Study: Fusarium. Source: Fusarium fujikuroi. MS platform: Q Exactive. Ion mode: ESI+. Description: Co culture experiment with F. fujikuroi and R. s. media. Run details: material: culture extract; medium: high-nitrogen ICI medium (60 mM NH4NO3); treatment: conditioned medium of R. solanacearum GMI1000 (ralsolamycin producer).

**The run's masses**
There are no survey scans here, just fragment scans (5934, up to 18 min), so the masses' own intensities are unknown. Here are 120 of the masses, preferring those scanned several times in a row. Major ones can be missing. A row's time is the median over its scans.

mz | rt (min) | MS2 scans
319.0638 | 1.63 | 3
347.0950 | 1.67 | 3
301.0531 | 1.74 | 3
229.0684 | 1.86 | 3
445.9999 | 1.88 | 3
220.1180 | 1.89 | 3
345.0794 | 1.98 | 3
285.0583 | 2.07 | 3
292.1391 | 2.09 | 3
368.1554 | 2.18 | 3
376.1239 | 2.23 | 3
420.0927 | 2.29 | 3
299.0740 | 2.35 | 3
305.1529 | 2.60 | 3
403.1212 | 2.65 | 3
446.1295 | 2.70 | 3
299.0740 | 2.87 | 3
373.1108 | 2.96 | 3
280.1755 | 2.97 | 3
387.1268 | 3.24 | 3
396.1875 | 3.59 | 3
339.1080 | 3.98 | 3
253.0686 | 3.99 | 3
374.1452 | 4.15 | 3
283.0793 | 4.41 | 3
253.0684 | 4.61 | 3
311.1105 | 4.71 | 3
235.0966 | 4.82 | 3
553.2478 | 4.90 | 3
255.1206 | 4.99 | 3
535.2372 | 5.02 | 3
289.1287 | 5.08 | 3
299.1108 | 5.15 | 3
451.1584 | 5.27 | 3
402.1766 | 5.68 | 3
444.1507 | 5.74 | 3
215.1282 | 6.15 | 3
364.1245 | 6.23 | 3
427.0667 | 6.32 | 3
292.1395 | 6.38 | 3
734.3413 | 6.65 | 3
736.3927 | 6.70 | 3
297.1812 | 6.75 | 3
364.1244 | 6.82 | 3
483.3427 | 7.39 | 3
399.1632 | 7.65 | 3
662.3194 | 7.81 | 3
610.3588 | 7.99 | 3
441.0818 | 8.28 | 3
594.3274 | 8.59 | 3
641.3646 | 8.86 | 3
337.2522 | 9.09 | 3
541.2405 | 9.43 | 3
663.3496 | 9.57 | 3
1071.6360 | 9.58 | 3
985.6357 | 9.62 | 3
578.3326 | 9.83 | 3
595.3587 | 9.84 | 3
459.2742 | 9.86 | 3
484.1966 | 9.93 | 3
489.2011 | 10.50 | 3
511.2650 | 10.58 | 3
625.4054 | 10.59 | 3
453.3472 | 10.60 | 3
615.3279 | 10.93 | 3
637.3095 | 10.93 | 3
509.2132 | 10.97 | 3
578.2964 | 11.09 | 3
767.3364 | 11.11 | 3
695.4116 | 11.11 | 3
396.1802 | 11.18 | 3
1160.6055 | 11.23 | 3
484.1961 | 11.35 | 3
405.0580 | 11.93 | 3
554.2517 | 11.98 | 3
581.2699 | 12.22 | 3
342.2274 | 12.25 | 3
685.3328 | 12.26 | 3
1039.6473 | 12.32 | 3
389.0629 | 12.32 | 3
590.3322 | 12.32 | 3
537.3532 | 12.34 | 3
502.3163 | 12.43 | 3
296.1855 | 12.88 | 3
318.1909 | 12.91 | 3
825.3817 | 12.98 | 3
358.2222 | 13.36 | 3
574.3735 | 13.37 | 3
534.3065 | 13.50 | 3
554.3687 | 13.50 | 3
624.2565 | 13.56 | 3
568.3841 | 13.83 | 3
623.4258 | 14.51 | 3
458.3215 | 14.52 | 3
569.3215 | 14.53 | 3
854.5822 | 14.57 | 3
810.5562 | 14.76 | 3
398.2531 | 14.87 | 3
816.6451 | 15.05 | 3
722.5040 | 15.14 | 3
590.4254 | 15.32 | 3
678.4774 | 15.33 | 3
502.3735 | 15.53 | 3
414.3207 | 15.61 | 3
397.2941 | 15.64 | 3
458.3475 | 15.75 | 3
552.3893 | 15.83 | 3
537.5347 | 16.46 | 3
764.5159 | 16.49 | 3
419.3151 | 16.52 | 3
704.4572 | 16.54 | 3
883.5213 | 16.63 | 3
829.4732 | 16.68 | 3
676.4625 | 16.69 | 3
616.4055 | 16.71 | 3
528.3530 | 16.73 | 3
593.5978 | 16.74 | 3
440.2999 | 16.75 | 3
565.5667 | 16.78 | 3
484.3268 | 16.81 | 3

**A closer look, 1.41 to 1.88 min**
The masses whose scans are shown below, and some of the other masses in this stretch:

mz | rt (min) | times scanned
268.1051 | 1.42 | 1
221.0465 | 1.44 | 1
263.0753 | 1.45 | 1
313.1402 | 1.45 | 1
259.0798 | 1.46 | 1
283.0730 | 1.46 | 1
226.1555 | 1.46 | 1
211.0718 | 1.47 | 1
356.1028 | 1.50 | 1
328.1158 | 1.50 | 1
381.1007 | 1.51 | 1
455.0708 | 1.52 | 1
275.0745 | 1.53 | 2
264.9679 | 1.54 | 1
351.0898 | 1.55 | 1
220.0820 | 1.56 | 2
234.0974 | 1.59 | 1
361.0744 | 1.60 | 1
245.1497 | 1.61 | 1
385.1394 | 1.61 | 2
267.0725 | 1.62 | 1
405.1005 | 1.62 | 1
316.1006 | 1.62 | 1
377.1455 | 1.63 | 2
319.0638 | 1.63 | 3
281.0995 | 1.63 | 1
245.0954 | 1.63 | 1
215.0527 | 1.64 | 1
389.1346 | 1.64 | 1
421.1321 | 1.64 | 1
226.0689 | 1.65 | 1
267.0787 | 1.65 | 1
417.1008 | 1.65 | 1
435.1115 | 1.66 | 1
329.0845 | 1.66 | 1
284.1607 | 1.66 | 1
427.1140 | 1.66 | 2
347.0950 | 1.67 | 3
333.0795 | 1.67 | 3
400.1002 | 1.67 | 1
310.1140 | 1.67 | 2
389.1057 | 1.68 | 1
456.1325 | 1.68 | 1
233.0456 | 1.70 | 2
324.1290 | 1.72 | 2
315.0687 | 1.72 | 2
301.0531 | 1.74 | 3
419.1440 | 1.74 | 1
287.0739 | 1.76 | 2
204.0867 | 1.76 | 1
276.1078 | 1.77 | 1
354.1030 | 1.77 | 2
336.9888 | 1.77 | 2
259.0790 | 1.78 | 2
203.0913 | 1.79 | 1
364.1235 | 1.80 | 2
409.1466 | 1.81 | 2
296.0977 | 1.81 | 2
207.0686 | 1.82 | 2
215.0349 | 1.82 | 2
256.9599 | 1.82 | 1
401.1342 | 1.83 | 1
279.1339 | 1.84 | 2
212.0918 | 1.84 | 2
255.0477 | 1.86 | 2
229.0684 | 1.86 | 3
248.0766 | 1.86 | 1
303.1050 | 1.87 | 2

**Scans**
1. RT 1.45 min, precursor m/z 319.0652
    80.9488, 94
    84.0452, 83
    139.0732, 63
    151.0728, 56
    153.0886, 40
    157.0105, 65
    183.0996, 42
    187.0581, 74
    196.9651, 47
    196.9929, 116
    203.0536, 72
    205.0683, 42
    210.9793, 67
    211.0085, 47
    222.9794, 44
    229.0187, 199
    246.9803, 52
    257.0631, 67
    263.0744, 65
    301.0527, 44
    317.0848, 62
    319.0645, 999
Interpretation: Fragments with one fitting formula: 84.0452 C4H6NO+. Possible markers: 84.0452 (glutamate or glutamine fragment).

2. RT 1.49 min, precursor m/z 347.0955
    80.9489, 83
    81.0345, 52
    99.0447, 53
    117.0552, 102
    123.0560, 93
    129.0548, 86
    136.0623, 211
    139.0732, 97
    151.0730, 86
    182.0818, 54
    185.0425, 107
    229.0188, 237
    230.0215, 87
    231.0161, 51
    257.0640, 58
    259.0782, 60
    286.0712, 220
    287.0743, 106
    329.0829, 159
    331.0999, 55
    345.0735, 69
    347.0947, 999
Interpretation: Tentative composition C12H20NaO10+. This scan alone may not settle the call.

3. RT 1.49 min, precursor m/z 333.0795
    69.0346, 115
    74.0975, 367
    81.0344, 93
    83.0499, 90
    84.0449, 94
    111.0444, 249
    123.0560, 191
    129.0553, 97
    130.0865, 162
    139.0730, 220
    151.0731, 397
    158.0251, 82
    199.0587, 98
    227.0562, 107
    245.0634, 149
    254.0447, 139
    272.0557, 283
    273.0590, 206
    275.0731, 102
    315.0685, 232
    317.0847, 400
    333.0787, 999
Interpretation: Likely metal adduct ion.

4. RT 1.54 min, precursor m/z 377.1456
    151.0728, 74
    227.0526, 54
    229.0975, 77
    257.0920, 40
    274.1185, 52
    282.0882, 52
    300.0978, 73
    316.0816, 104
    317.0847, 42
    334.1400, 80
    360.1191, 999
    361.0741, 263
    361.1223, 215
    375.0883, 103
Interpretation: The ion is C17H21N4O6+. This scan alone may not settle the call.
Assigned peaks:
229.0975 C13H13N2O2+
257.0920 C14H13N2O3+
274.1185 C14H16N3O3+
282.0882 C15H12N3O3+
300.0978 C15H14N3O4+
334.1400 C16H20N3O5+
360.1191 C17H18N3O6+

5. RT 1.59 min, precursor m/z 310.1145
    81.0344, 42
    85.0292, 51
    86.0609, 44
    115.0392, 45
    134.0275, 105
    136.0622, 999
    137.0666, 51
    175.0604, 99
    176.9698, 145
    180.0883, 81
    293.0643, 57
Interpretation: Likely formula C12H15N5O5 ([M+H]+, ion C12H16N5O5+). Class: Purine nucleosides.
Assigned peaks:
81.0344 C5H5O+
85.0292 C4H5O2+
86.0609 C4H8NO+
115.0392 C5H7O3+
136.0622 C5H6N5+
175.0604 C7H11O5+
180.0883 C7H10N5O+
Candidates for C12H15N5O5 [M+H]+, with the chance of each:
CC(=O)OCC1OC(n2cnc3c(N)ncnc32)C(O)C1O, p=0.15
CC(=O)OC1C(O)C(CO)OC1n1cnc2c(N)ncnc21, p=0.12
CC(=O)OC1C(CO)OC(n2cnc3c(N)ncnc32)C1O, p=0.04
COC1OC2C(CO)OC(n3cnc4c(N)ncnc43)C2O1, p=0.04
not listed, p=0.65

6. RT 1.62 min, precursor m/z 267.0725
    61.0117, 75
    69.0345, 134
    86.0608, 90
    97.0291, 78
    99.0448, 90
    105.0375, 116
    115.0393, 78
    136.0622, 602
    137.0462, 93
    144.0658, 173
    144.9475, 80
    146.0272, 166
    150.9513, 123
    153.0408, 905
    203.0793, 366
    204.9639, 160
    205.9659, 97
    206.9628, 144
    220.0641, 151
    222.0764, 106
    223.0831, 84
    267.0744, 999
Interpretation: Fragments with one fitting formula: 144.0658 C6H10NO3+, 137.0462 C5H5N4O+, 136.0622 C5H6N5+, 115.0393 C5H7O3+, 99.0448 C5H7O2+, 97.0291 C5H5O2+, 86.0608 C4H8NO+. Possible markers: 136.0622 (protonated adenine).

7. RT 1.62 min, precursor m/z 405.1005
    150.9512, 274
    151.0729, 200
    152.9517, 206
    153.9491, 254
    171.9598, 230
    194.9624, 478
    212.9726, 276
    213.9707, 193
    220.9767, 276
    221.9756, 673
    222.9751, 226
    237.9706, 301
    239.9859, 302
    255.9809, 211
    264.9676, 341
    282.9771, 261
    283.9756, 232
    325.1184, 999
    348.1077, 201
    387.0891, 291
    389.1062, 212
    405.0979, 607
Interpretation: Likely iron adduct ion: FeC14H27N3O5S+.

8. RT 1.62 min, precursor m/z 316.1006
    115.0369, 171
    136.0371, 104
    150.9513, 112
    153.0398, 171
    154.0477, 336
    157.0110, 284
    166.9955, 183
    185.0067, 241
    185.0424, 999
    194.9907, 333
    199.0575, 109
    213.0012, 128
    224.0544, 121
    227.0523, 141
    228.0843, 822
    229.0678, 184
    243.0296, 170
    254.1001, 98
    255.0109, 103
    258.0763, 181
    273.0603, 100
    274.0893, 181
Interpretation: Precursor loses C6H10O5 to 154.0477, C6H12O6 to 136.0371. Candidate ion formulas, none certain: C11H19NNaO8+ 0.12.

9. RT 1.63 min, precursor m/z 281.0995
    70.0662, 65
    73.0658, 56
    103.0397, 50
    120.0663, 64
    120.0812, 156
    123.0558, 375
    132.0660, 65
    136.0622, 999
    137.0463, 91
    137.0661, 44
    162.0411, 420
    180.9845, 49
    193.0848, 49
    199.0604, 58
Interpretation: Tentatively 3-hydroxy-2-(7H-purin-6-ylcarbamoylamino)butanoic acid, CC(O)C(NC(=O)Nc1ncnc2nc[nH]c12)C(=O)O or a related isomer (C10H12N6O4, [M+H]+).
Assigned peaks:
70.0662 C4H8N+
73.0658 C4H9O+
103.0397 C4H7O3+
120.0663 C4H10NO3+
123.0558 C6H7N2O+
132.0660 C5H10NO3+
136.0622 C5H6N5+
137.0463 C5H5N4O+
162.0411 C6H4N5O+
193.0848 C7H9N6O+
Candidates for C10H12N6O4 [M+H]+, with the chance of each:
3-hydroxy-2-(7H-purin-6-ylcarbamoylamino)butanoic acid, CC(O)C(NC(=O)Nc1ncnc2nc[nH]c12)C(=O)O, p=0.26
not listed, p=0.74

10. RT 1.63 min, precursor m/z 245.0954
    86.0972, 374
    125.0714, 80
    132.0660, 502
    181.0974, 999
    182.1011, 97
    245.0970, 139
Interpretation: Likely formula C10H16N2O3S ([M+H]+, ion C10H17N2O3S+). Class: Carboxylic acids and derivatives.
Assigned peaks:
86.0972 C5H12N+
125.0714 C6H9N2O+
132.0660 C5H10NO3+
181.0974 C9H13N2O2+
245.0970 precursor
Candidates for C10H16N2O3S [M+H]+, with the chance of each:
Cyclo(L-Pro-OMet), C[S+]([O-])CCC1NC(=O)C2CCCN2C1=O, p=0.50
not listed, p=0.50

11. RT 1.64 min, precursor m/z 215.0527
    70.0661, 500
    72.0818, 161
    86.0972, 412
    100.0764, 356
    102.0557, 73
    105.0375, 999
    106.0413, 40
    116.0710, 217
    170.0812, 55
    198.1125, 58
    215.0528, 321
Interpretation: Unassigned.

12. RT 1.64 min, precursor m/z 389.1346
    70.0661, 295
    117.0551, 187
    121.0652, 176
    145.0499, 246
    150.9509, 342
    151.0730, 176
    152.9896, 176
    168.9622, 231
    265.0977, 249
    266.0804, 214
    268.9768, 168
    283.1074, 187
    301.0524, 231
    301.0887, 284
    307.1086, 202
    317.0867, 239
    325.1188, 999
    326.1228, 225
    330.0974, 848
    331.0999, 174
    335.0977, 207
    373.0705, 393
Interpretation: Precursor loses CH2O2 + H2O to 325.1188. Fragments with one fitting formula: 121.0652 C8H9O+, 117.0551 C5H9O3+.

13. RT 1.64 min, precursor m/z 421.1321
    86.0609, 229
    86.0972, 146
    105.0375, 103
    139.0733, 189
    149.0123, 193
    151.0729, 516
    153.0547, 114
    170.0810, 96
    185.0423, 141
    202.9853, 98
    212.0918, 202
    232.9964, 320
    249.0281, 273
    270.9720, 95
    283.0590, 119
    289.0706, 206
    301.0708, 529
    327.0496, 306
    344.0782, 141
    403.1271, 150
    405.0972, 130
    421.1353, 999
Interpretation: Fragments with one fitting formula: 86.0972 C5H12N+, 86.0609 C4H8NO+. Possible markers: 86.0972 (leucine or isoleucine immonium).

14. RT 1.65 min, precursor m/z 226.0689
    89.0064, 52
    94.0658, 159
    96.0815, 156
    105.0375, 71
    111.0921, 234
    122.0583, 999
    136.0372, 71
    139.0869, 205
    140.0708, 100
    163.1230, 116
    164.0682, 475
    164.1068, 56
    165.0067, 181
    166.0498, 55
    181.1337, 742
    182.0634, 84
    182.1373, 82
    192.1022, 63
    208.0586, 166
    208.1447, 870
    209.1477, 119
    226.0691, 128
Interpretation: Tentative composition C8H13NNaO5+. The call may need more than this one scan. Some main peaks are unassigned, so the spectrum may be mixed.

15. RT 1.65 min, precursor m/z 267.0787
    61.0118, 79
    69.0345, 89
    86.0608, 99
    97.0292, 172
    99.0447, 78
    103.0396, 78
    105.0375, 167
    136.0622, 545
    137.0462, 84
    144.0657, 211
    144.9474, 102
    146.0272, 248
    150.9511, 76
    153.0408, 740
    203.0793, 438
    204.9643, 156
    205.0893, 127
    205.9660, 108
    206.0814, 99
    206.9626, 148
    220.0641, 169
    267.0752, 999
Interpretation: Fragments with one fitting formula: 136.0622 C5H6N5+, 103.0396 C4H7O3+, 99.0447 C5H7O2+, 97.0292 C5H5O2+, 86.0608 C4H8NO+. Possible markers: 136.0622 (protonated adenine).

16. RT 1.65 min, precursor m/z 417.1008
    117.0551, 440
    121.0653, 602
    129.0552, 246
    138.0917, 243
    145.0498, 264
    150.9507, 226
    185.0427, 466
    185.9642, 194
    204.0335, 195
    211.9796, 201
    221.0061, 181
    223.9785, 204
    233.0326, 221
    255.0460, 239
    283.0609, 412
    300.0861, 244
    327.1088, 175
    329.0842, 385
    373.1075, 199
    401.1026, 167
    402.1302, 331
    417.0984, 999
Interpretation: Fragments with one fitting formula: 138.0917 C8H12NO+, 129.0552 C6H9O3+, 121.0653 C8H9O+, 117.0551 C5H9O3+.

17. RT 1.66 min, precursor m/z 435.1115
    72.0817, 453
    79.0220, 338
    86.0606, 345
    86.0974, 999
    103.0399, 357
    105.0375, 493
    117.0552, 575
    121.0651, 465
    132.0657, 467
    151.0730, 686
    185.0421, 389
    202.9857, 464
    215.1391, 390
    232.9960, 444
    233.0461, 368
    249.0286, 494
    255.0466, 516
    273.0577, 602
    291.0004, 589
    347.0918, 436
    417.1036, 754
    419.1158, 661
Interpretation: Precursor loses H2O to 417.1036. Fragments with one fitting formula: 132.0657 C5H10NO3+, 121.0651 C8H9O+, 117.0552 C5H9O3+, 103.0399 C4H7O3+, 86.0974 C5H12N+, 86.0606 C4H8NO+, 72.0817 C4H10N+. Possible markers: 86.0974 (leucine or isoleucine immonium).

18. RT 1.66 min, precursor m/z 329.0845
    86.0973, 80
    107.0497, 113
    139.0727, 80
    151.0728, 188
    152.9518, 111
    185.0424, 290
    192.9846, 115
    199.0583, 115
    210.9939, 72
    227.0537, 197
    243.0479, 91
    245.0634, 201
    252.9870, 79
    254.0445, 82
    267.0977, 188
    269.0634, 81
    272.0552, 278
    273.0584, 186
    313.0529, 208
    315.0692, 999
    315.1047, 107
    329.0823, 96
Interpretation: Tentative composition C12H18NaO9+. This ion alone may not settle the call.
Assigned peaks:
107.0497 C7H7O+
139.0727 C6H12NaO2+
151.0728 C7H12NaO2+
185.0424 C6H10NaO5+
199.0583 C7H12NaO5+
227.0537 C8H12NaO6+
243.0479 C8H12NaO7+
245.0634 C8H14NaO7+
269.0634 C10H14NaO7+
273.0584 C9H14NaO8+
313.0529 C11H14NaO9+
315.0692 C11H16NaO9+
329.0823 precursor

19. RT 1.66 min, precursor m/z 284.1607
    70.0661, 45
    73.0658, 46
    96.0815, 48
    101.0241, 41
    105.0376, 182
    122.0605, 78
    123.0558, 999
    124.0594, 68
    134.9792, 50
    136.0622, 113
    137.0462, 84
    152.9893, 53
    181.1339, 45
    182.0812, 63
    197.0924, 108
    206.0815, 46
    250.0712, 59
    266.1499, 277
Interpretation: Candidate ion formulas, none certain: C13H22N3O4+ 0.77. The first would be C13H21N3O4 as [M+H]+. If C13H22N3O4+: fragment formulas: 266.1499 C13H20N3O3+, 206.0815 C11H12NO3+, 197.0924 C9H13N2O3+, 182.0812 C9H12NO3+, 181.1339 C10H17N2O+, 123.0558 C6H7N2O+, 122.0605 C7H8NO+, 101.0241 C4H5O3+, 96.0815 C6H10N+, 73.0658 C4H9O+, 70.0661 C4H8N+.

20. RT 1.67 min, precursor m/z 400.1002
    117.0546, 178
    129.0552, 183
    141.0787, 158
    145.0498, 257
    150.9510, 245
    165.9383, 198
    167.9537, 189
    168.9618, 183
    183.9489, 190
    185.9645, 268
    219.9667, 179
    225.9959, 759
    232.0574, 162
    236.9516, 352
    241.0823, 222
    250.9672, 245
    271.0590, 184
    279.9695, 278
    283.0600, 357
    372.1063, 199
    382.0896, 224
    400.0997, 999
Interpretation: Precursor loses CO to 372.1063, C5H7NO3 to 271.0590. Fragments with one fitting formula: 129.0552 C6H9O3+, 117.0546 C5H9O3+.

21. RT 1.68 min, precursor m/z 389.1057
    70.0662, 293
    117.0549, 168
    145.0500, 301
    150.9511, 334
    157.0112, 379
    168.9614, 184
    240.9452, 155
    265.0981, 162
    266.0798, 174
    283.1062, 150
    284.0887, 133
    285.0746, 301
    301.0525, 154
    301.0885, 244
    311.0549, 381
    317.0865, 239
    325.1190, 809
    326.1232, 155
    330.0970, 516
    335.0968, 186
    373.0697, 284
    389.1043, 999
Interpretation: Fragments with one fitting formula: 117.0549 C5H9O3+.

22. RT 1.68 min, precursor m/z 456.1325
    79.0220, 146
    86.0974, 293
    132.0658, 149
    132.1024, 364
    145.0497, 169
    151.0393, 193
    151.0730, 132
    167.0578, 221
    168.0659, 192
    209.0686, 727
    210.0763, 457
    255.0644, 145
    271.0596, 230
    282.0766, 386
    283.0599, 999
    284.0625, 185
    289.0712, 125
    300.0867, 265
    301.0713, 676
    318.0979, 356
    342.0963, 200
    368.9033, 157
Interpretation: Fragments with one fitting formula: 132.1024 C6H14NO2+, 132.0658 C5H10NO3+.

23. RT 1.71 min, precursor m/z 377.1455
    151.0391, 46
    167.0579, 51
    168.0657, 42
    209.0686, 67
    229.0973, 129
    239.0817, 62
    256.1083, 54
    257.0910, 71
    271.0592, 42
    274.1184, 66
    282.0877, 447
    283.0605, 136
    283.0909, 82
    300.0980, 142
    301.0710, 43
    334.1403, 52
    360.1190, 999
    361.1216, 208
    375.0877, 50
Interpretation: The ion is C17H21N4O6+.
Assigned peaks:
151.0391 C8H7O3+
168.0657 C8H10NO3+
229.0973 C13H13N2O2+
239.0817 C14H11N2O2+
256.1083 C14H14N3O2+
274.1184 C14H16N3O3+
282.0877 C15H12N3O3+
300.0980 C15H14N3O4+
334.1403 C16H20N3O5+
360.1190 C17H18N3O6+

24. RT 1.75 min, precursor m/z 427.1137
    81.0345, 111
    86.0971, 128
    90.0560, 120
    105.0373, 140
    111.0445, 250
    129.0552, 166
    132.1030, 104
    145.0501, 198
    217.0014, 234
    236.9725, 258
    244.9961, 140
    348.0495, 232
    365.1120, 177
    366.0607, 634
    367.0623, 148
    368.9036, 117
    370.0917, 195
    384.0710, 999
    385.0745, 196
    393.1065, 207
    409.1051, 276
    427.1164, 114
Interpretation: Precursor loses H2O to 409.1051. Candidate ion formulas, none certain: C21H19N2O8+ 0.86; C19H21F2N2O5S+ 0.08. The first would be C21H18N2O8 as [M+H]+. If C21H19N2O8+: fragments: 409.1051 C21H17N2O7+, 384.0710 C19H14NO8+, 370.0917 C19H16NO7+, 366.0607 C19H12NO7+, 145.0501 C6H9O4+, 129.0552 C6H9O3+, 111.0445 C6H7O2+, 90.0560 C3H8NO2+, 81.0345 C5H5O+.

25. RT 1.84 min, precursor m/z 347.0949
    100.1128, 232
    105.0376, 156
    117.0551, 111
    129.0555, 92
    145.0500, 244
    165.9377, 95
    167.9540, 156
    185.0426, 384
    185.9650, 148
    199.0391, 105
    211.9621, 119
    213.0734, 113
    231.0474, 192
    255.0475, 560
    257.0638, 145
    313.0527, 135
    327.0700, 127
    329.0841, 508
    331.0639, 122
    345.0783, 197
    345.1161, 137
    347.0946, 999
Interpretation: Tentative composition C12H20NaO10+. This scan alone may not settle the call.
Assigned peaks:
117.0551 C5H9O3+
129.0555 C6H9O3+
145.0500 C6H9O4+
185.0426 C6H10NaO5+
213.0734 C8H14NaO5+
231.0474 C7H12NaO7+
255.0475 C9H12NaO7+
257.0638 C9H14NaO7+
329.0841 C12H18NaO9+
331.0639 C11H16NaO10+
347.0946 precursor

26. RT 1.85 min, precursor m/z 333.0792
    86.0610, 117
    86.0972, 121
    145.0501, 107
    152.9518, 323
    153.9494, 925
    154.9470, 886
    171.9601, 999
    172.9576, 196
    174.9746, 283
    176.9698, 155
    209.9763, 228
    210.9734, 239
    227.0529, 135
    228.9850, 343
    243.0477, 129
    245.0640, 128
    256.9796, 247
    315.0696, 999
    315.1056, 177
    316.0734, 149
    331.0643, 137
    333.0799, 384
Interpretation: Precursor loses H2O to 315.0696. Fragments with one fitting formula: 145.0501 C6H9O4+, 86.0972 C5H12N+, 86.0610 C4H8NO+.

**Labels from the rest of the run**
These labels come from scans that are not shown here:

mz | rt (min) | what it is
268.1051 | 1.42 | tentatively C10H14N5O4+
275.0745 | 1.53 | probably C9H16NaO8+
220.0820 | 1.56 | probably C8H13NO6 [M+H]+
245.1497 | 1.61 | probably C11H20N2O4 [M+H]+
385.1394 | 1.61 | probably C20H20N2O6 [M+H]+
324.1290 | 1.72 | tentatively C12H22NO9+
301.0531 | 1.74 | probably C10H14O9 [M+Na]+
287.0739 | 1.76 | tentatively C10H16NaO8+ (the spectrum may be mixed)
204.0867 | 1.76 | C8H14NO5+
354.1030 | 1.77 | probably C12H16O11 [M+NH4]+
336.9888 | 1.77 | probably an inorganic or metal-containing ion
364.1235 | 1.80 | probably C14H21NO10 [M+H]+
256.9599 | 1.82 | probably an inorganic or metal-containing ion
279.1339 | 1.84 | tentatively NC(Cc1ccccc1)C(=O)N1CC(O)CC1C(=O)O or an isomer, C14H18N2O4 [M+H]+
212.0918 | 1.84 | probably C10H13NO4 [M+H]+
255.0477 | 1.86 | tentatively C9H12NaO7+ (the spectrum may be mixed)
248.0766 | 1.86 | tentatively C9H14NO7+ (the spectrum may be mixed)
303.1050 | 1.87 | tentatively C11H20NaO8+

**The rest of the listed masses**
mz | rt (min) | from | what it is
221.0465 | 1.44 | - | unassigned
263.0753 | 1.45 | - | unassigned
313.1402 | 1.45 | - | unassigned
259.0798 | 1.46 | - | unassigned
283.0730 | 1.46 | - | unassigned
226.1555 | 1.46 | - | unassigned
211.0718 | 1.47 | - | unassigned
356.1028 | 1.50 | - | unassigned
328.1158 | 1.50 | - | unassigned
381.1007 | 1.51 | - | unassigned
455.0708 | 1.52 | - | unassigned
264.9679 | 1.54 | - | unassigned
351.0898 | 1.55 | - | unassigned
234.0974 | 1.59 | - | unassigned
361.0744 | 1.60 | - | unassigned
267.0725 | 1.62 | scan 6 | unassigned
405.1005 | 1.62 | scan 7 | probably an iron adduct ion
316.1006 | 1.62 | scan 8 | unassigned
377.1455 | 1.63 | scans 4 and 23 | probably C17H21N4O6+
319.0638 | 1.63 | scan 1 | unassigned
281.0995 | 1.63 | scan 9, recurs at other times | tentatively 3-hydroxy-2-(7H-purin-6-ylcarbamoylamino)butanoic acid or an isomer, C10H12N6O4 [M+H]+ (perhaps background, or a peak's tail)
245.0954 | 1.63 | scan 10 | probably C10H16N2O3S [M+H]+
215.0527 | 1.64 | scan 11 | unassigned
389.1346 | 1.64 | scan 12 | unassigned
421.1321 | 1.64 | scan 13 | unassigned
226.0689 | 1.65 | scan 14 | tentatively C8H13NNaO5+ (the spectrum may be mixed)
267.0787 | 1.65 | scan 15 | unassigned
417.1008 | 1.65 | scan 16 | unassigned
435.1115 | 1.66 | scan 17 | unassigned
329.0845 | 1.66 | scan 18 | tentatively C12H18NaO9+
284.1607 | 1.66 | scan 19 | unassigned
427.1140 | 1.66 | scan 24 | unassigned
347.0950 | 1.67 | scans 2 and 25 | tentatively C12H20NaO10+
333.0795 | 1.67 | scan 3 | probably a metal adduct ion
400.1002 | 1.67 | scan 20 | unassigned
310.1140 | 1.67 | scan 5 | probably C12H15N5O5 [M+H]+
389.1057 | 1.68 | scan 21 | unassigned
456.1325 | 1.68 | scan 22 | unassigned
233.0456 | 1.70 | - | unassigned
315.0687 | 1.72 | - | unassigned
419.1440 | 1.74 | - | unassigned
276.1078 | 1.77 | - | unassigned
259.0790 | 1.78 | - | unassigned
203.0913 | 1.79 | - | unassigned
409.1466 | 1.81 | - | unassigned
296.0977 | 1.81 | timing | probably [M+NH4]+ of the molecule that gives 301.0531 (C10H14O9)
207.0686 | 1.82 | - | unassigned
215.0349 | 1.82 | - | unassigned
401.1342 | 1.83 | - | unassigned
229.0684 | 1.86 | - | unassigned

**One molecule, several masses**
- At 1.74 min, 2 masses probably come from one molecule, C10H14O9: 301.0531 [M+Na]+ and 296.0977 [M+NH4]+.